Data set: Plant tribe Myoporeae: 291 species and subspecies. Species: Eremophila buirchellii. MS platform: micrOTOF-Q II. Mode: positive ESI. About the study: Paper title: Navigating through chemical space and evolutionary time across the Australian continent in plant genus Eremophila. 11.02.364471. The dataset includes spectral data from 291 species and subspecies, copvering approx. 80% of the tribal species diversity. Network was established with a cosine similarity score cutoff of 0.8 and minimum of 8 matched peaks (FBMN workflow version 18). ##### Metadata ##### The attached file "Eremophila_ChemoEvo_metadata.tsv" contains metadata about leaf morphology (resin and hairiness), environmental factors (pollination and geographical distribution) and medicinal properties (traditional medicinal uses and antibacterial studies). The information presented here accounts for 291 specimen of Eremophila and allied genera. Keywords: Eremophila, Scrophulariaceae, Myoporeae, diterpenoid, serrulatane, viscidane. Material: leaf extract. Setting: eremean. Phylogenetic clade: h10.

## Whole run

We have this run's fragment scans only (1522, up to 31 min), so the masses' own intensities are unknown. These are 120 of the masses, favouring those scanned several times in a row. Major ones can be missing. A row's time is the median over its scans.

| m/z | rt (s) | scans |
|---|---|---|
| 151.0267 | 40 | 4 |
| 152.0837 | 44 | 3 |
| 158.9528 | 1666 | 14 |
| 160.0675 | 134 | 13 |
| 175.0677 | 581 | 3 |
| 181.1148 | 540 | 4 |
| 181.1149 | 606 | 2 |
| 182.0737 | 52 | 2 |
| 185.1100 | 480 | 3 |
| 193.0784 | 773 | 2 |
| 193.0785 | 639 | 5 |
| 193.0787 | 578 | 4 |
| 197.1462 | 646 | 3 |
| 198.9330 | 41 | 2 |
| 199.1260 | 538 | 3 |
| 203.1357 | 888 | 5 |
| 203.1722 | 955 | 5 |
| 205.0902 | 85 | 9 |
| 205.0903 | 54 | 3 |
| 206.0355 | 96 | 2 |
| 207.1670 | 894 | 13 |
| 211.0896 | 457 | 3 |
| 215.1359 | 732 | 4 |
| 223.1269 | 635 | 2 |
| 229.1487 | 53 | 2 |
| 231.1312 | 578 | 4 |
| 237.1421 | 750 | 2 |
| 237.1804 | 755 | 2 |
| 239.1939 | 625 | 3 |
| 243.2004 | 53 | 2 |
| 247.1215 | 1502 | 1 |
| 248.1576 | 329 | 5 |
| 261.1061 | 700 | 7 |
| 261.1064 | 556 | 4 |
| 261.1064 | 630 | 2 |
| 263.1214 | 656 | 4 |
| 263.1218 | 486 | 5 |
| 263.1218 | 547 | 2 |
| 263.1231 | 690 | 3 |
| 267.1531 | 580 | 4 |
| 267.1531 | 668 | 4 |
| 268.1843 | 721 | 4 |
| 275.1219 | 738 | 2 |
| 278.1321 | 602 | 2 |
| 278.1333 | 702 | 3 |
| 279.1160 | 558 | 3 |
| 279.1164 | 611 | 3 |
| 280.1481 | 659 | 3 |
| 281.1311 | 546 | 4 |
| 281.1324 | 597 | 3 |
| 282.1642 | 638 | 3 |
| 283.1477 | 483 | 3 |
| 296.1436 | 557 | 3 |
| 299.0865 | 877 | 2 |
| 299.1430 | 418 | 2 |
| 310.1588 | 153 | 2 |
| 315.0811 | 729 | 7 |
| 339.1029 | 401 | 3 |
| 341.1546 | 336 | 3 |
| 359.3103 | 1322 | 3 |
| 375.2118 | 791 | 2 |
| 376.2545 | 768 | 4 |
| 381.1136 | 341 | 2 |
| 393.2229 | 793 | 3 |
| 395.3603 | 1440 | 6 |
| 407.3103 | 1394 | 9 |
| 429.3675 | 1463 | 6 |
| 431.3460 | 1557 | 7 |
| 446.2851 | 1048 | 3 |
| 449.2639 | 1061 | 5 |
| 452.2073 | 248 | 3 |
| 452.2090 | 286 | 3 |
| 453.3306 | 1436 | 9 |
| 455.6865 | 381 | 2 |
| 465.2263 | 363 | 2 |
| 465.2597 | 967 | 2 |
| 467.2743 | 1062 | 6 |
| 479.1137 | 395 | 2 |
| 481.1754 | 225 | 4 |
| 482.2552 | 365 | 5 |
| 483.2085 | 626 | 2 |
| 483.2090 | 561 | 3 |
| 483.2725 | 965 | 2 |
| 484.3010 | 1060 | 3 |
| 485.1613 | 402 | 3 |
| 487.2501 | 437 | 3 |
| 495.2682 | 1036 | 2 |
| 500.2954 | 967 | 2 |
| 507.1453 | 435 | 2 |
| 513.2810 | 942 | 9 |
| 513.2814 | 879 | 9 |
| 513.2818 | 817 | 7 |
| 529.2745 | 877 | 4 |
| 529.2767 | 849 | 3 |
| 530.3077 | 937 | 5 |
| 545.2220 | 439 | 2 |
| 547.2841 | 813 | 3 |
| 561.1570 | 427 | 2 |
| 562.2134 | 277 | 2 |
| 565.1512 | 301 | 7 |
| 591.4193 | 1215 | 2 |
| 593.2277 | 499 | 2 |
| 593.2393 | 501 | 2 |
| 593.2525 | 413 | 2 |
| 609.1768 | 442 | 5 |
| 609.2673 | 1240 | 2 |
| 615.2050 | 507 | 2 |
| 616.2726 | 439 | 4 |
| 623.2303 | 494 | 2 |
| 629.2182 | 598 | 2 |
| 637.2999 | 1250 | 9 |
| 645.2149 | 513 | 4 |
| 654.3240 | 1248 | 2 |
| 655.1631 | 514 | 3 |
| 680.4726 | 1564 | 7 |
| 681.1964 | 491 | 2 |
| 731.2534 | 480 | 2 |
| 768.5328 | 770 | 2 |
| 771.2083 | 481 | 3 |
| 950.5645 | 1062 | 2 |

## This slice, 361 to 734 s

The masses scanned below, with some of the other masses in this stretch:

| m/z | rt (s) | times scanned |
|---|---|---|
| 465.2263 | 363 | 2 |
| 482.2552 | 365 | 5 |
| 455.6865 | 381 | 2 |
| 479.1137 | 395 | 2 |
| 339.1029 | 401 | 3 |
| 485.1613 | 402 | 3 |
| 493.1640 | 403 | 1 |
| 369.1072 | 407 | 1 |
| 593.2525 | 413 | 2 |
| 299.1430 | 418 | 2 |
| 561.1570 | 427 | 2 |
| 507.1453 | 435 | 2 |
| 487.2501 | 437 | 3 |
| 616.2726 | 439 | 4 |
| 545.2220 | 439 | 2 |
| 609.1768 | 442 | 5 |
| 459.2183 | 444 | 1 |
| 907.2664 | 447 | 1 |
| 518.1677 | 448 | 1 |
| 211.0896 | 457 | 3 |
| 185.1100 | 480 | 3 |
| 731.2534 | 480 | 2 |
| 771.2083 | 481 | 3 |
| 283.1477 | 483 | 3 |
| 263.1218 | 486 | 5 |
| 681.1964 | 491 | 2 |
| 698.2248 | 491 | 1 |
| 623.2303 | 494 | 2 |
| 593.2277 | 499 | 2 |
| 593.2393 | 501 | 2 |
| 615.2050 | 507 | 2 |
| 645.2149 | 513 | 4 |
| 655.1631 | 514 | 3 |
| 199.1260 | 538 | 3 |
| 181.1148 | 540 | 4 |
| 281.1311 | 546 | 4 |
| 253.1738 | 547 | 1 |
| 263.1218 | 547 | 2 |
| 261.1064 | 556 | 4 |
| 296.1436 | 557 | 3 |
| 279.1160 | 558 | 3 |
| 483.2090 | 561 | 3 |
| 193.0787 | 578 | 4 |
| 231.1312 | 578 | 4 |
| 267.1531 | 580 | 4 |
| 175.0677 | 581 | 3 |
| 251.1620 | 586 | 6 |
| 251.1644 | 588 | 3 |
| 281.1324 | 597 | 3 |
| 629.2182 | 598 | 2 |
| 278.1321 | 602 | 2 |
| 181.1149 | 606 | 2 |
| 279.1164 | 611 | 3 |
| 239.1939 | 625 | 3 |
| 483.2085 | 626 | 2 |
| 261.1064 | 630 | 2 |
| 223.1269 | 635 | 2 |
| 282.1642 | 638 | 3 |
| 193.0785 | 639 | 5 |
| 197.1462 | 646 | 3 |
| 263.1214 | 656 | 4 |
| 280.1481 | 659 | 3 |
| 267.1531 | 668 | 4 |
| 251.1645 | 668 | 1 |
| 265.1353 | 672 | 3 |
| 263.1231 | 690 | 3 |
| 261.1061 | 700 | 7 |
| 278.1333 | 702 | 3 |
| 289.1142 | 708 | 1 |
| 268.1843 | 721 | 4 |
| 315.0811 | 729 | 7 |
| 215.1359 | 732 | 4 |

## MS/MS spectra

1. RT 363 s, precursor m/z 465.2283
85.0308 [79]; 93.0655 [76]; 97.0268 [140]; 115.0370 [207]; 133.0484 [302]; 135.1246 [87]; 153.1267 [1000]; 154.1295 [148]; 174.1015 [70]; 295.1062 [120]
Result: Tentative composition C21H37O11+. This ion alone may not settle the call. (p = 0.51).
Fragment ions:
153.1267: C10H17O+
133.0484: C5H9O4+
115.0370: C5H7O3+
97.0268: C5H5O2+

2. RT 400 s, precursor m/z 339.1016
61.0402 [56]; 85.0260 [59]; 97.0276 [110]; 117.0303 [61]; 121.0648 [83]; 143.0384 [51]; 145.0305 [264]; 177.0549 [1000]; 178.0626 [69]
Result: Tentative composition C16H19O8+. (p = 0.79). Likely class: Cinnamic acids and derivatives.
Fragment ions:
177.0549: C10H9O3+
121.0648: C8H9O+
97.0276: C5H5O2+

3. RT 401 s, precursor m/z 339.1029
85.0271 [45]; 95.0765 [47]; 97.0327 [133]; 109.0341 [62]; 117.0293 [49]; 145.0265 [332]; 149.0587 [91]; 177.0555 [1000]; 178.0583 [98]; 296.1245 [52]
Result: Tentative composition C16H19O8+. This scan alone may not settle the call. (p = 0.87).
Fragment ions:
177.0555: C10H9O3+
149.0587: C9H9O2+
145.0265: C9H5O2+
85.0271: C4H5O2+

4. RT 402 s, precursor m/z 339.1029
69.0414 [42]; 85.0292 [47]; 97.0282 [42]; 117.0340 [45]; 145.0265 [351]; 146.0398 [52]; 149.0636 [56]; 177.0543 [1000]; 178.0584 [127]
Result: Tentative composition C16H19O8+. (p = 0.79). Likely class: Cinnamic acids and derivatives.
Fragment ions:
177.0543: C10H9O3+
145.0265: C9H5O2+
117.0340: C8H5O+
97.0282: C5H5O2+
85.0292: C4H5O2+

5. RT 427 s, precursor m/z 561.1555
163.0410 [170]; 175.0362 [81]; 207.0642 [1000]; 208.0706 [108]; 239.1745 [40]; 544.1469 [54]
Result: Ion C27H29O13+, likely [M+H]+ of C27H28O13; structure open. (p = 0.93). Likely class: Organooxygen compounds. This scan alone may not settle the call.
Fragment ions:
207.0642: C11H11O4+
Possible structures for C27H28O13 [M+H]+ (probability):
5-O-caffeoyl-4-O-sinapoylquinic acid, COc1cc(C=CC(=O)OC2C(O)CC(O)(C(=O)O)CC2OC(=O)C=Cc2ccc(O)c(O)c2)cc(OC)c1O (0.17)
COc1cc(C=CC(=O)OC2(C(=O)O)CC(O)C(O)C(OC(=O)C=Cc3ccc(O)c(O)c3)C2)cc(OC)c1O (0.10)
COc1cc(C=CC(=O)OC2CC(O)(C(=O)O)CC(O)C2OC(=O)C=Cc2ccc(O)c(O)c2)cc(OC)c1O (in silico) (0.09)
COc1cc(C=CC(=O)OC2CC(O)(C(=O)O)CC(OC(=O)C=Cc3ccc(O)c(O)c3)C2O)cc(OC)c1O (in silico) (0.04)
none of these (0.60)

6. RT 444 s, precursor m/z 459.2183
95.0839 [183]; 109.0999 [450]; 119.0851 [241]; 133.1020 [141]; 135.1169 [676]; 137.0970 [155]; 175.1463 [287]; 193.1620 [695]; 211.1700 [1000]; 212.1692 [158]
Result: [M+H]+ of C22H34O10; a weak lead is CC1=CC(=O)CC(C)(C)C1CCC(C)OC1OC(COC(=O)CC(=O)O)C(O)C(O)C1O or something close to it. (p = 0.68). Likely class: Fatty Acyls.
Fragment ions:
211.1700: C13H23O2+
175.1463: C13H19+
137.0970: C9H13O+
135.1169: C10H15+
133.1020: C10H13+
119.0851: C9H11+
109.0999: C8H13+
95.0839: C7H11+

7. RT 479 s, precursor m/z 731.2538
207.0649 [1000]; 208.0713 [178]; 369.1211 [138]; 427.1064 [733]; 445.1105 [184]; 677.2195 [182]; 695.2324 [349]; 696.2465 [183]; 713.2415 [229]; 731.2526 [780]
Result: Tentative composition C36H43O16+. (p = 0.53).
Fragment ions:
731.2526: C36H43O16+ (precursor)
713.2415: C36H41O15+ (H2O lost)
695.2324: C36H39O14+ (2 H2O lost)
677.2195: C36H37O13+ (3 H2O lost)
445.1105: C22H21O10+
369.1211: C17H21O9+
207.0649: C11H11O4+

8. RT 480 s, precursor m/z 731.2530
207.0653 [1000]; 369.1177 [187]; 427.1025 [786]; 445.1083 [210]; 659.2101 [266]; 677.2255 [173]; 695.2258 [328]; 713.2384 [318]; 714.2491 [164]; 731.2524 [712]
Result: Tentative composition C36H43O16+. (p = 0.53).
Fragment ions:
731.2524: C36H43O16+ (precursor)
713.2384: C36H41O15+ (H2O lost)
695.2258: C36H39O14+ (2 H2O lost)
677.2255: C36H37O13+ (3 H2O lost)
659.2101: C36H35O12+
445.1083: C22H21O10+
427.1025: C22H19O9+
369.1177: C17H21O9+
207.0653: C11H11O4+

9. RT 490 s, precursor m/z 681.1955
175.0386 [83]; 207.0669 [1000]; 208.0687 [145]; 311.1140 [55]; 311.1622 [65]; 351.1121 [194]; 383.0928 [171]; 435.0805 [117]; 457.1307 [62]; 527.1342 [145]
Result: Tentative composition C31H37O17+. This scan alone may not settle the call. (p = 0.79).
Fragment ions:
527.1342: C23H27O14+
457.1307: C20H25O12+
435.0805: C16H19O14+
383.0928: C17H19O10+
351.1121: C10H23O13+
311.1622: C20H23O3+
311.1140: C15H19O7+
207.0669: C11H11O4+
175.0386: C10H7O3+

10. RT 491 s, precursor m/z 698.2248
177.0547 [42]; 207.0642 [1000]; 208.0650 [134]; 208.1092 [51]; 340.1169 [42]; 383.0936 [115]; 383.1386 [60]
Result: Tentative composition C31H40NO17+. This ion alone may not settle the call. (p = 0.74).
Fragment ions:
383.1386: C29H19O+
340.1169: C19H18NO5+
207.0642: C11H11O4+
177.0547: C10H9O3+

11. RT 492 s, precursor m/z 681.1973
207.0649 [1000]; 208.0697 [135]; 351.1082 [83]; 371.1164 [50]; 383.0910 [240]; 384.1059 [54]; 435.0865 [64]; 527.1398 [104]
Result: Tentative composition C31H37O17+. (p = 0.81).
Fragment ions:
527.1398: C23H27O14+
351.1082: C17H19O8+
207.0649: C11H11O4+

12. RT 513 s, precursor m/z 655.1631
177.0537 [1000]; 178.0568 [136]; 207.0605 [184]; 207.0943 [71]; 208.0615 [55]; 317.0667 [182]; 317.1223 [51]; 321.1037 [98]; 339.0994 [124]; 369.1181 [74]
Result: [M+H]+ of C32H30O15; a weak lead is isorhamnetin 3-O-(6"-O-feruloyl)-glucoside, COc1cc(C=CC(=O)OCC2OC(Oc3c(-c4ccc(O)c(OC)c4)oc4cc(O)cc(O)c4c3=O)C(O)C(O)C2O)ccc1O or something close to it. (p = 0.52). Likely class: Flavonoids.
Fragment ions:
369.1181: C17H21O9+
339.0994: C23H15O3+
317.1223: C14H21O8+
317.0667: C16H13O7+
177.0537: C10H9O3+
Possible structures for C32H30O15 [M+H]+ (probability):
isorhamnetin 3-O-(6"-O-feruloyl)-glucoside, COc1cc(C=CC(=O)OCC2OC(Oc3c(-c4ccc(O)c(OC)c4)oc4cc(O)cc(O)c4c3=O)C(O)C(O)C2O)ccc1O (0.20)
COc1cc(O)c2c(=O)c(OC3OC(COC(=O)C=Cc4ccc(O)c(OC)c4)C(O)C(O)C3O)c(-c3ccc(O)c(O)c3)oc2c1 (in silico) (0.03)
none of these (0.77)

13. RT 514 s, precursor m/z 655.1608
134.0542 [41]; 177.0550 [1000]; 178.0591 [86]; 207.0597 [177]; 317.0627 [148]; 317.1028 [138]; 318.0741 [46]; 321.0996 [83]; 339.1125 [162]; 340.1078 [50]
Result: [M+H]+ of C32H30O15; a weak lead is isorhamnetin 3-O-(6"-O-feruloyl)-glucoside, COc1cc(C=CC(=O)OCC2OC(Oc3c(-c4ccc(O)c(OC)c4)oc4cc(O)cc(O)c4c3=O)C(O)C(O)C2O)ccc1O or something close to it. (p = 0.52). Likely class: Flavonoids. This scan alone may not settle the call.
Fragment ions:
339.1125: C27H15+
317.1028: C17H17O6+
177.0550: C10H9O3+
Possible structures for C32H30O15 [M+H]+ (probability):
isorhamnetin 3-O-(6"-O-feruloyl)-glucoside, COc1cc(C=CC(=O)OCC2OC(Oc3c(-c4ccc(O)c(OC)c4)oc4cc(O)cc(O)c4c3=O)C(O)C(O)C2O)ccc1O (0.19)
COc1cc(O)c2c(=O)c(OC3OC(COC(=O)C=Cc4ccc(O)c(OC)c4)C(O)C(O)C3O)c(-c3ccc(O)c(O)c3)oc2c1 (in silico) (0.03)
none of these (0.78)

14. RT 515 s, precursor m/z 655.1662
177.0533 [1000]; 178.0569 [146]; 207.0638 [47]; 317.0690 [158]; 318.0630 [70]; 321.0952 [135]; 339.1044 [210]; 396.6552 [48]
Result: [M+H]+ of C32H30O15; a weak lead is isorhamnetin 3-O-(6"-O-feruloyl)-glucoside, COc1cc(C=CC(=O)OCC2OC(Oc3c(-c4ccc(O)c(OC)c4)oc4cc(O)cc(O)c4c3=O)C(O)C(O)C2O)ccc1O or something close to it. (p = 0.52). Likely class: Flavonoids.
Fragment ions:
321.0952: C16H17O7+
207.0638: C11H11O4+
177.0533: C10H9O3+
Possible structures for C32H30O15 [M+H]+ (probability):
isorhamnetin 3-O-(6"-O-feruloyl)-glucoside, COc1cc(C=CC(=O)OCC2OC(Oc3c(-c4ccc(O)c(OC)c4)oc4cc(O)cc(O)c4c3=O)C(O)C(O)C2O)ccc1O (0.21)
COc1cc(O)c2c(=O)c(OC3OC(COC(=O)C=Cc4ccc(O)c(OC)c4)C(O)C(O)C3O)c(-c3ccc(O)c(O)c3)oc2c1 (in silico) (0.03)
none of these (0.76)

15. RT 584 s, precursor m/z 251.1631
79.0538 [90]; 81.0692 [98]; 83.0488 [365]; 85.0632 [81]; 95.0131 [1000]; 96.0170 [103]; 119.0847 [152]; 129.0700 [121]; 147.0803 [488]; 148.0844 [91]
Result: Ion C15H23O3+, likely [M+H]+ of C15H22O3; structure open. This scan alone may not settle the call. (p = 0.80).
Fragment ions:
119.0847: C9H11+
95.0131: C5H3O2+
85.0632: C5H9O+
83.0488: C5H7O+
81.0692: C6H9+
79.0538: C6H7+
Possible structures for C15H22O3 [M+H]+ (probability):
Myoporone, CC(C)CC(=O)CC(C)CCC(=O)c1ccoc1 (0.44)
1-(furan-3-yl)-5-hydroxy-4,8-dimethylnon-7-en-1-one, CC(C)=CCC(O)C(C)CCC(=O)c1ccoc1 (0.06)
CC(C)CC(=O)C1C(C)CCC1(O)c1ccoc1 (0.05)
CC(C)CC1(O)CC(C)CC1C(=O)c1ccoc1 (0.04)
none of these (0.41)

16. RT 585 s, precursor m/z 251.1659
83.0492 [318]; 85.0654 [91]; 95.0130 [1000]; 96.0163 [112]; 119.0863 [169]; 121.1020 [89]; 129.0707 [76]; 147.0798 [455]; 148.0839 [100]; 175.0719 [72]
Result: [M+H]+ of C15H22O3; a weak lead is Myoporone, CC(C)CC(=O)CC(C)CCC(=O)c1ccoc1 or something close to it. (p = 0.51).
Fragment ions:
119.0863: C9H11+
95.0130: C5H3O2+
85.0654: C5H9O+
83.0492: C5H7O+
Possible structures for C15H22O3 [M+H]+ (probability):
Myoporone, CC(C)CC(=O)CC(C)CCC(=O)c1ccoc1 (0.30)
1-(furan-3-yl)-5-hydroxy-4,8-dimethylnon-7-en-1-one, CC(C)=CCC(O)C(C)CCC(=O)c1ccoc1 (0.07)
CC(C)CC(=O)C1C(C)CCC1(O)c1ccoc1 (0.05)
CC(C)CC1(O)CC(C)CC1C(=O)c1ccoc1 (0.05)
none of these (0.53)

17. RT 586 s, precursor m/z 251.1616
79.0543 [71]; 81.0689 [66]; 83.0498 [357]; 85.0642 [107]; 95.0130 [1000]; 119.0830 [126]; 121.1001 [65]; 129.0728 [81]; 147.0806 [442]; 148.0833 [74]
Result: [M+H]+ of C15H22O3; a weak lead is Myoporone, CC(C)CC(=O)CC(C)CCC(=O)c1ccoc1 or something close to it. (p = 0.51).
Fragment ions:
95.0130: C5H3O2+
85.0642: C5H9O+
83.0498: C5H7O+
81.0689: C6H9+
79.0543: C6H7+
Possible structures for C15H22O3 [M+H]+ (probability):
Myoporone, CC(C)CC(=O)CC(C)CCC(=O)c1ccoc1 (0.30)
1-(furan-3-yl)-5-hydroxy-4,8-dimethylnon-7-en-1-one, CC(C)=CCC(O)C(C)CCC(=O)c1ccoc1 (0.07)
CC(C)CC(=O)C1C(C)CCC1(O)c1ccoc1 (0.05)
CC(C)CC1(O)CC(C)CC1C(=O)c1ccoc1 (0.05)
none of these (0.53)

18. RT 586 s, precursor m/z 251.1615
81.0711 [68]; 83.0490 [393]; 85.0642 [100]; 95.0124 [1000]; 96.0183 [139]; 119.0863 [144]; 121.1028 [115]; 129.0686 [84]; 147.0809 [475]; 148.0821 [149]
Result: Ion C15H23O3+, likely [M+H]+ of C15H22O3; structure open. This scan alone may not settle the call. (p = 0.80).
Fragment ions:
119.0863: C9H11+
95.0124: C5H3O2+
85.0642: C5H9O+
83.0490: C5H7O+
81.0711: C6H9+
Possible structures for C15H22O3 [M+H]+ (probability):
Myoporone, CC(C)CC(=O)CC(C)CCC(=O)c1ccoc1 (0.44)
1-(furan-3-yl)-5-hydroxy-4,8-dimethylnon-7-en-1-one, CC(C)=CCC(O)C(C)CCC(=O)c1ccoc1 (0.06)
CC(C)CC(=O)C1C(C)CCC1(O)c1ccoc1 (0.05)
CC(C)CC1(O)CC(C)CC1C(=O)c1ccoc1 (0.04)
none of these (0.41)

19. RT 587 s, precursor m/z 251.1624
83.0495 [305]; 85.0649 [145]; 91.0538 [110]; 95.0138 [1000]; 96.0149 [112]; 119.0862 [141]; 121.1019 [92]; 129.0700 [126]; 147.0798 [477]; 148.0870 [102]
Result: Ion C15H23O3+, likely [M+H]+ of C15H22O3; structure open. This scan alone may not settle the call. (p = 0.80).
Fragment ions:
119.0862: C9H11+
95.0138: C5H3O2+
91.0538: C7H7+
85.0649: C5H9O+
83.0495: C5H7O+
Possible structures for C15H22O3 [M+H]+ (probability):
Myoporone, CC(C)CC(=O)CC(C)CCC(=O)c1ccoc1 (0.44)
1-(furan-3-yl)-5-hydroxy-4,8-dimethylnon-7-en-1-one, CC(C)=CCC(O)C(C)CCC(=O)c1ccoc1 (0.06)
CC(C)CC(=O)C1C(C)CCC1(O)c1ccoc1 (0.05)
CC(C)CC1(O)CC(C)CC1C(=O)c1ccoc1 (0.04)
none of these (0.41)

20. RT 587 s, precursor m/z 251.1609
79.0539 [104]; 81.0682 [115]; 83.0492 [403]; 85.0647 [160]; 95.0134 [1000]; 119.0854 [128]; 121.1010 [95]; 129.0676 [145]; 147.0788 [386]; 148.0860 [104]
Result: Ion C15H23O3+, likely [M+H]+ of C15H22O3; structure open. This scan alone may not settle the call. (p = 0.80).
Fragment ions:
119.0854: C9H11+
95.0134: C5H3O2+
85.0647: C5H9O+
83.0492: C5H7O+
81.0682: C6H9+
79.0539: C6H7+
Possible structures for C15H22O3 [M+H]+ (probability):
Myoporone, CC(C)CC(=O)CC(C)CCC(=O)c1ccoc1 (0.44)
1-(furan-3-yl)-5-hydroxy-4,8-dimethylnon-7-en-1-one, CC(C)=CCC(O)C(C)CCC(=O)c1ccoc1 (0.06)
CC(C)CC(=O)C1C(C)CCC1(O)c1ccoc1 (0.05)
CC(C)CC1(O)CC(C)CC1C(=O)c1ccoc1 (0.04)
none of these (0.41)

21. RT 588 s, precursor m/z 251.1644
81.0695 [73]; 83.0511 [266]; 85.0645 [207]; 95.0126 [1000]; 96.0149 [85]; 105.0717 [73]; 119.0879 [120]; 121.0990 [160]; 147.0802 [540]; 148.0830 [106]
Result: [M+H]+ of C15H22O3; a weak lead is Myoporone, CC(C)CC(=O)CC(C)CCC(=O)c1ccoc1 or something close to it. (p = 0.51).
Fragment ions:
105.0717: C8H9+
95.0126: C5H3O2+
85.0645: C5H9O+
81.0695: C6H9+
Possible structures for C15H22O3 [M+H]+ (probability):
Myoporone, CC(C)CC(=O)CC(C)CCC(=O)c1ccoc1 (0.30)
1-(furan-3-yl)-5-hydroxy-4,8-dimethylnon-7-en-1-one, CC(C)=CCC(O)C(C)CCC(=O)c1ccoc1 (0.07)
CC(C)CC(=O)C1C(C)CCC1(O)c1ccoc1 (0.05)
CC(C)CC1(O)CC(C)CC1C(=O)c1ccoc1 (0.05)
none of these (0.53)

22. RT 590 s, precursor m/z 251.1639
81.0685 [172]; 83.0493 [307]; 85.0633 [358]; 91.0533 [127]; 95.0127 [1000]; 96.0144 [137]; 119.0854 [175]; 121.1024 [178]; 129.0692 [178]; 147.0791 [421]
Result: [M+H]+ of C15H22O3; a weak lead is Myoporone, CC(C)CC(=O)CC(C)CCC(=O)c1ccoc1 or something close to it. (p = 0.51).
Fragment ions:
119.0854: C9H11+
95.0127: C5H3O2+
91.0533: C7H7+
85.0633: C5H9O+
83.0493: C5H7O+
81.0685: C6H9+
Possible structures for C15H22O3 [M+H]+ (probability):
Myoporone, CC(C)CC(=O)CC(C)CCC(=O)c1ccoc1 (0.29)
1-(furan-3-yl)-5-hydroxy-4,8-dimethylnon-7-en-1-one, CC(C)=CCC(O)C(C)CCC(=O)c1ccoc1 (0.07)
CC(C)CC(=O)C1C(C)CCC1(O)c1ccoc1 (0.05)
CC(C)CC1(O)CC(C)CC1C(=O)c1ccoc1 (0.05)
none of these (0.54)

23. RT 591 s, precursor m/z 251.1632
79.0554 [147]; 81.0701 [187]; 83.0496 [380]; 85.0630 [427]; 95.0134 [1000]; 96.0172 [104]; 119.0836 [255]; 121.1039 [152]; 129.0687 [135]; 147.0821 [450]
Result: [M+H]+ of C15H22O3; a weak lead is Myoporone, CC(C)CC(=O)CC(C)CCC(=O)c1ccoc1 or something close to it. (p = 0.51).
Fragment ions:
119.0836: C9H11+
95.0134: C5H3O2+
85.0630: C5H9O+
83.0496: C5H7O+
81.0701: C6H9+
79.0554: C6H7+
Possible structures for C15H22O3 [M+H]+ (probability):
Myoporone, CC(C)CC(=O)CC(C)CCC(=O)c1ccoc1 (0.29)
1-(furan-3-yl)-5-hydroxy-4,8-dimethylnon-7-en-1-one, CC(C)=CCC(O)C(C)CCC(=O)c1ccoc1 (0.07)
CC(C)CC(=O)C1C(C)CCC1(O)c1ccoc1 (0.05)
CC(C)CC1(O)CC(C)CC1C(=O)c1ccoc1 (0.05)
none of these (0.54)

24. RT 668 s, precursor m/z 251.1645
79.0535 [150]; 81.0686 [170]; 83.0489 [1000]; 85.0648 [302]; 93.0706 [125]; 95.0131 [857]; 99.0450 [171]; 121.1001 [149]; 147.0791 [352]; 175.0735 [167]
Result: [M+H]+ of C15H22O3; a weak lead is Myoporone, CC(C)CC(=O)CC(C)CCC(=O)c1ccoc1 or something close to it. (p = 0.50).
Fragment ions:
99.0450: C5H7O2+
95.0131: C5H3O2+
93.0706: C7H9+
85.0648: C5H9O+
83.0489: C5H7O+
81.0686: C6H9+
79.0535: C6H7+
Possible structures for C15H22O3 [M+H]+ (probability):
Myoporone, CC(C)CC(=O)CC(C)CCC(=O)c1ccoc1 (0.29)
1-(furan-3-yl)-5-hydroxy-4,8-dimethylnon-7-en-1-one, CC(C)=CCC(O)C(C)CCC(=O)c1ccoc1 (0.07)
CC(C)CC(=O)C1C(C)CCC1(O)c1ccoc1 (0.05)
CC(C)CC1(O)CC(C)CC1C(=O)c1ccoc1 (0.05)
none of these (0.54)

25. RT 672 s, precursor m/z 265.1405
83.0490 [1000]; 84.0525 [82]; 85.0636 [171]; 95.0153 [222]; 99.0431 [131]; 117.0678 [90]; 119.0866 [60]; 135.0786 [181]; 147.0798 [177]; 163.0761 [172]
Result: Ion C15H21O4+, likely [M+H]+ of C15H20O4; structure open. (p = 0.81).
Fragment ions:
163.0761: C10H11O2+
135.0786: C9H11O+
119.0866: C9H11+
99.0431: C5H7O2+
85.0636: C5H9O+
83.0490: C5H7O+

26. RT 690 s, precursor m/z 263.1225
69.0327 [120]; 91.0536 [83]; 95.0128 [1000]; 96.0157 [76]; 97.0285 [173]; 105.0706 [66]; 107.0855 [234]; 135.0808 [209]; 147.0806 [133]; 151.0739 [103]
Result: Tentative composition C13H20NaO4+. This spectrum alone may not be enough to confirm it. (p = 0.53).
Fragment ions:
135.0808: C9H11O+
107.0855: C8H11+
105.0706: C8H9+
97.0285: C5H5O2+
95.0128: C5H3O2+

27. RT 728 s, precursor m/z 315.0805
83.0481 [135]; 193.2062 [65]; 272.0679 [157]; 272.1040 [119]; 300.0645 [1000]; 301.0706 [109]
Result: Likely metal adduct ion. (p = 0.62)

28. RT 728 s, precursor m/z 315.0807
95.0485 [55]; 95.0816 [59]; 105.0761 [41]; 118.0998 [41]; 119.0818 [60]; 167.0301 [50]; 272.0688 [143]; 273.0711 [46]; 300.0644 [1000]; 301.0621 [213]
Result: Likely metal adduct ion. (p = 0.62)

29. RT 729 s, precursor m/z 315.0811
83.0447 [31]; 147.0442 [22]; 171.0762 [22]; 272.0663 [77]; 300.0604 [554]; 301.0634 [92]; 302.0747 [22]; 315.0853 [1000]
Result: Likely metal adduct ion. (p = 0.62)

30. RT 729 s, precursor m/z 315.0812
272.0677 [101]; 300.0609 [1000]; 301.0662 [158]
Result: Likely metal adduct ion. (p = 0.62)

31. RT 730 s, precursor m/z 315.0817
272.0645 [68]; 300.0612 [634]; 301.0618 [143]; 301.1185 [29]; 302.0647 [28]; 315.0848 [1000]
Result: Likely metal adduct ion. (p = 0.62)

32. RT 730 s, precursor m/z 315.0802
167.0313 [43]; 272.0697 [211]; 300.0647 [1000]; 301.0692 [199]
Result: Likely metal adduct ion. (p = 0.62)

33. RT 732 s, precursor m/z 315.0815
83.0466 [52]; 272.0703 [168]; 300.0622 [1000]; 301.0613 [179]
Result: Likely metal adduct ion. (p = 0.62)

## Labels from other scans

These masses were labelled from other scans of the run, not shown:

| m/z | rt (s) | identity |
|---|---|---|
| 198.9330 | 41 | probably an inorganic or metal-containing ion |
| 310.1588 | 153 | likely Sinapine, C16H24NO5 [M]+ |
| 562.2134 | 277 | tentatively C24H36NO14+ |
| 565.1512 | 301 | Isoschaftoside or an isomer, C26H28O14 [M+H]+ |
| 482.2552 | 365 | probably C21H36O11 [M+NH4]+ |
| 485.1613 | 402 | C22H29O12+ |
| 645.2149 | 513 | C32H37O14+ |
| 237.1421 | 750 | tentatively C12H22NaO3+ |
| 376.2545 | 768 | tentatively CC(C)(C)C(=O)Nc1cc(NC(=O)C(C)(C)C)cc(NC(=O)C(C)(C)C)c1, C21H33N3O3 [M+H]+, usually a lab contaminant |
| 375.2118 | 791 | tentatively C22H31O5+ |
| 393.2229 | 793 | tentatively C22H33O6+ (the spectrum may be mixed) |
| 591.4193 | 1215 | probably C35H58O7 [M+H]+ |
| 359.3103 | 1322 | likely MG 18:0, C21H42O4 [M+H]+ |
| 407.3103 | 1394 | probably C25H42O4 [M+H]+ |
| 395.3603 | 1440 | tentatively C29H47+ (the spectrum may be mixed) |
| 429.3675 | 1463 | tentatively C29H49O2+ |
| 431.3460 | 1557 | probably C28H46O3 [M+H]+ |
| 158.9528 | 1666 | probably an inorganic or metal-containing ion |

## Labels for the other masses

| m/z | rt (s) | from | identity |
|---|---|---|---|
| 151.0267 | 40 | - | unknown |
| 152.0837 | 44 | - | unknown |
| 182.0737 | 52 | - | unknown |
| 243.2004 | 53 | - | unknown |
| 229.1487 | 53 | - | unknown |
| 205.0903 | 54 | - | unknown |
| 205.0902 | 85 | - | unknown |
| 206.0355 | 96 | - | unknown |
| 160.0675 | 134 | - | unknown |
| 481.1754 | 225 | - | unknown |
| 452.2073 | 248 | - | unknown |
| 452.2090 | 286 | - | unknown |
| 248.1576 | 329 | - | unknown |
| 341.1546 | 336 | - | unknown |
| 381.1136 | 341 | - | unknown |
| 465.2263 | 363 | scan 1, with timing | probably [M+H]+ of the molecule that gives 482.2552 (C21H36O11) |
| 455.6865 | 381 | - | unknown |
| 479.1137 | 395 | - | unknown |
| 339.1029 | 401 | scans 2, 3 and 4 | tentatively C16H19O8+ |
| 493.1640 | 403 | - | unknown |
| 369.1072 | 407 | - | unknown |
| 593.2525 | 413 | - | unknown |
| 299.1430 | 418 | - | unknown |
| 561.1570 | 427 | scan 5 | probably C27H28O13 [M+H]+ |
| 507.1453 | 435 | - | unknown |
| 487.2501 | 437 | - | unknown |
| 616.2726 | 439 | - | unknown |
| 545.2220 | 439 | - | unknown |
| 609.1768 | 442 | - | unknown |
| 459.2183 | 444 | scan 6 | tentatively CC1=CC(=O)CC(C)(C)C1CCC(C)OC1OC(COC(=O)CC(=O)O)C(O)C(O)C1O or an isomer, C22H34O10 [M+H]+ |
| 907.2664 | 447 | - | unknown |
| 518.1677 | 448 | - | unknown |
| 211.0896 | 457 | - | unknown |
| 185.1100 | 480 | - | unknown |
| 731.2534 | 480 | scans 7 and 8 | tentatively C36H43O16+ |
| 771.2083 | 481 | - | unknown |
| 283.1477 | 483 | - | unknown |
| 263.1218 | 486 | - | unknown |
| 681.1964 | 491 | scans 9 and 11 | tentatively C31H37O17+ |
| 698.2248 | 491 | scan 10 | tentatively C31H40NO17+ |
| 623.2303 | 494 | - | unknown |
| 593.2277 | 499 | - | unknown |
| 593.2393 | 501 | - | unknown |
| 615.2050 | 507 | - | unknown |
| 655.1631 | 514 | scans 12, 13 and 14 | tentatively isorhamnetin 3-O-(6"-O-feruloyl)-glucoside or an isomer, C32H30O15 [M+H]+ |
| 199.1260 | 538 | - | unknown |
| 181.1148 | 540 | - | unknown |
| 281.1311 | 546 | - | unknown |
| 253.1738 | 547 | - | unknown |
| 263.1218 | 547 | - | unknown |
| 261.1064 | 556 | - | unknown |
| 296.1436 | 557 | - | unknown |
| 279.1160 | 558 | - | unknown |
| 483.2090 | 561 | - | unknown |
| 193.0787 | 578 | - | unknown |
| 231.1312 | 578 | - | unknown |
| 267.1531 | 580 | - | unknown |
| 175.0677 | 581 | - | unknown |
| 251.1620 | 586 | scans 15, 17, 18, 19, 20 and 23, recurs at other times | tentatively Myoporone or an isomer, C15H22O3 [M+H]+ (perhaps background, or a peak's tail) |
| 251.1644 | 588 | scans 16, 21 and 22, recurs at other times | tentatively Myoporone or an isomer, C15H22O3 [M+H]+ (perhaps background, or a peak's tail) |
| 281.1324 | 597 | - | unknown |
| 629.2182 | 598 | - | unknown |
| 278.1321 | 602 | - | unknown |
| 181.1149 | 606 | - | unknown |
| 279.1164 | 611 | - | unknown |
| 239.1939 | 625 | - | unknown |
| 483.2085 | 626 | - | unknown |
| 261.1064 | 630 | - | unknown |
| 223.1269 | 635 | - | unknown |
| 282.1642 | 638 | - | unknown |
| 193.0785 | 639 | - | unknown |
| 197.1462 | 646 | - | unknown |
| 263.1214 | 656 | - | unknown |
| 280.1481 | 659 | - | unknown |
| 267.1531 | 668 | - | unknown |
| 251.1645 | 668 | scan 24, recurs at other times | tentatively Myoporone or an isomer, C15H22O3 [M+H]+ (perhaps background, or a peak's tail) |
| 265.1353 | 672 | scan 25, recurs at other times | probably C15H20O4 [M+H]+ (perhaps background, or a peak's tail) |
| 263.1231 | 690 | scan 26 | tentatively C13H20NaO4+ |
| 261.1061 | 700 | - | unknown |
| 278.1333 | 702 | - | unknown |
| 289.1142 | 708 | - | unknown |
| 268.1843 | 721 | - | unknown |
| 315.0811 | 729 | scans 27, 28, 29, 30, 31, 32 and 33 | probably a metal adduct ion |
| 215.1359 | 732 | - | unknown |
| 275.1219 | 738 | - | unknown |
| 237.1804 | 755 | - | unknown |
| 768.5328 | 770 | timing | probably [2M+NH4]+ of the molecule that gives 376.2545 (C21H33N3O3), usually a lab contaminant |
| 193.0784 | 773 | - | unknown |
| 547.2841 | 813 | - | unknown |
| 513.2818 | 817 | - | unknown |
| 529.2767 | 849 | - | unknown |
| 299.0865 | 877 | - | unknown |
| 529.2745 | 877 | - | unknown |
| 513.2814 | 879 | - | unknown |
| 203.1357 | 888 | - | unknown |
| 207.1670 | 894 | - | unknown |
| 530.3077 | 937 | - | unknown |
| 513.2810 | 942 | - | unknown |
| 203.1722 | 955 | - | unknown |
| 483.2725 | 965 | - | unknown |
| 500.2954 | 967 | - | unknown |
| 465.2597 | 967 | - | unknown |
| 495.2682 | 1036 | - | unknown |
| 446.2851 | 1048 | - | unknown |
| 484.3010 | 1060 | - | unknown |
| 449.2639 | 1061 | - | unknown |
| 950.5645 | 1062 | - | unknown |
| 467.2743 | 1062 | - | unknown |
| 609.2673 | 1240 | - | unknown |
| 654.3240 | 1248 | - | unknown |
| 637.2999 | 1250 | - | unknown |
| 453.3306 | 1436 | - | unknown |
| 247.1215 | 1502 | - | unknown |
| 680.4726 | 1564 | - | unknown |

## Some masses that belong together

- At 365 s, 2 masses probably come from one molecule, C21H36O11: 482.2552 [M+NH4]+ and 465.2263 [M+H]+.
- At 768 s, 2 masses probably come from one molecule, tentatively CC(C)(C)C(=O)Nc1cc(NC(=O)C(C)(C)C)cc(NC(=O)C(C)(C)C)c1 (C21H33N3O3), usually a lab contaminant: 376.2545 [M+H]+ and 768.5328 [2M+NH4]+.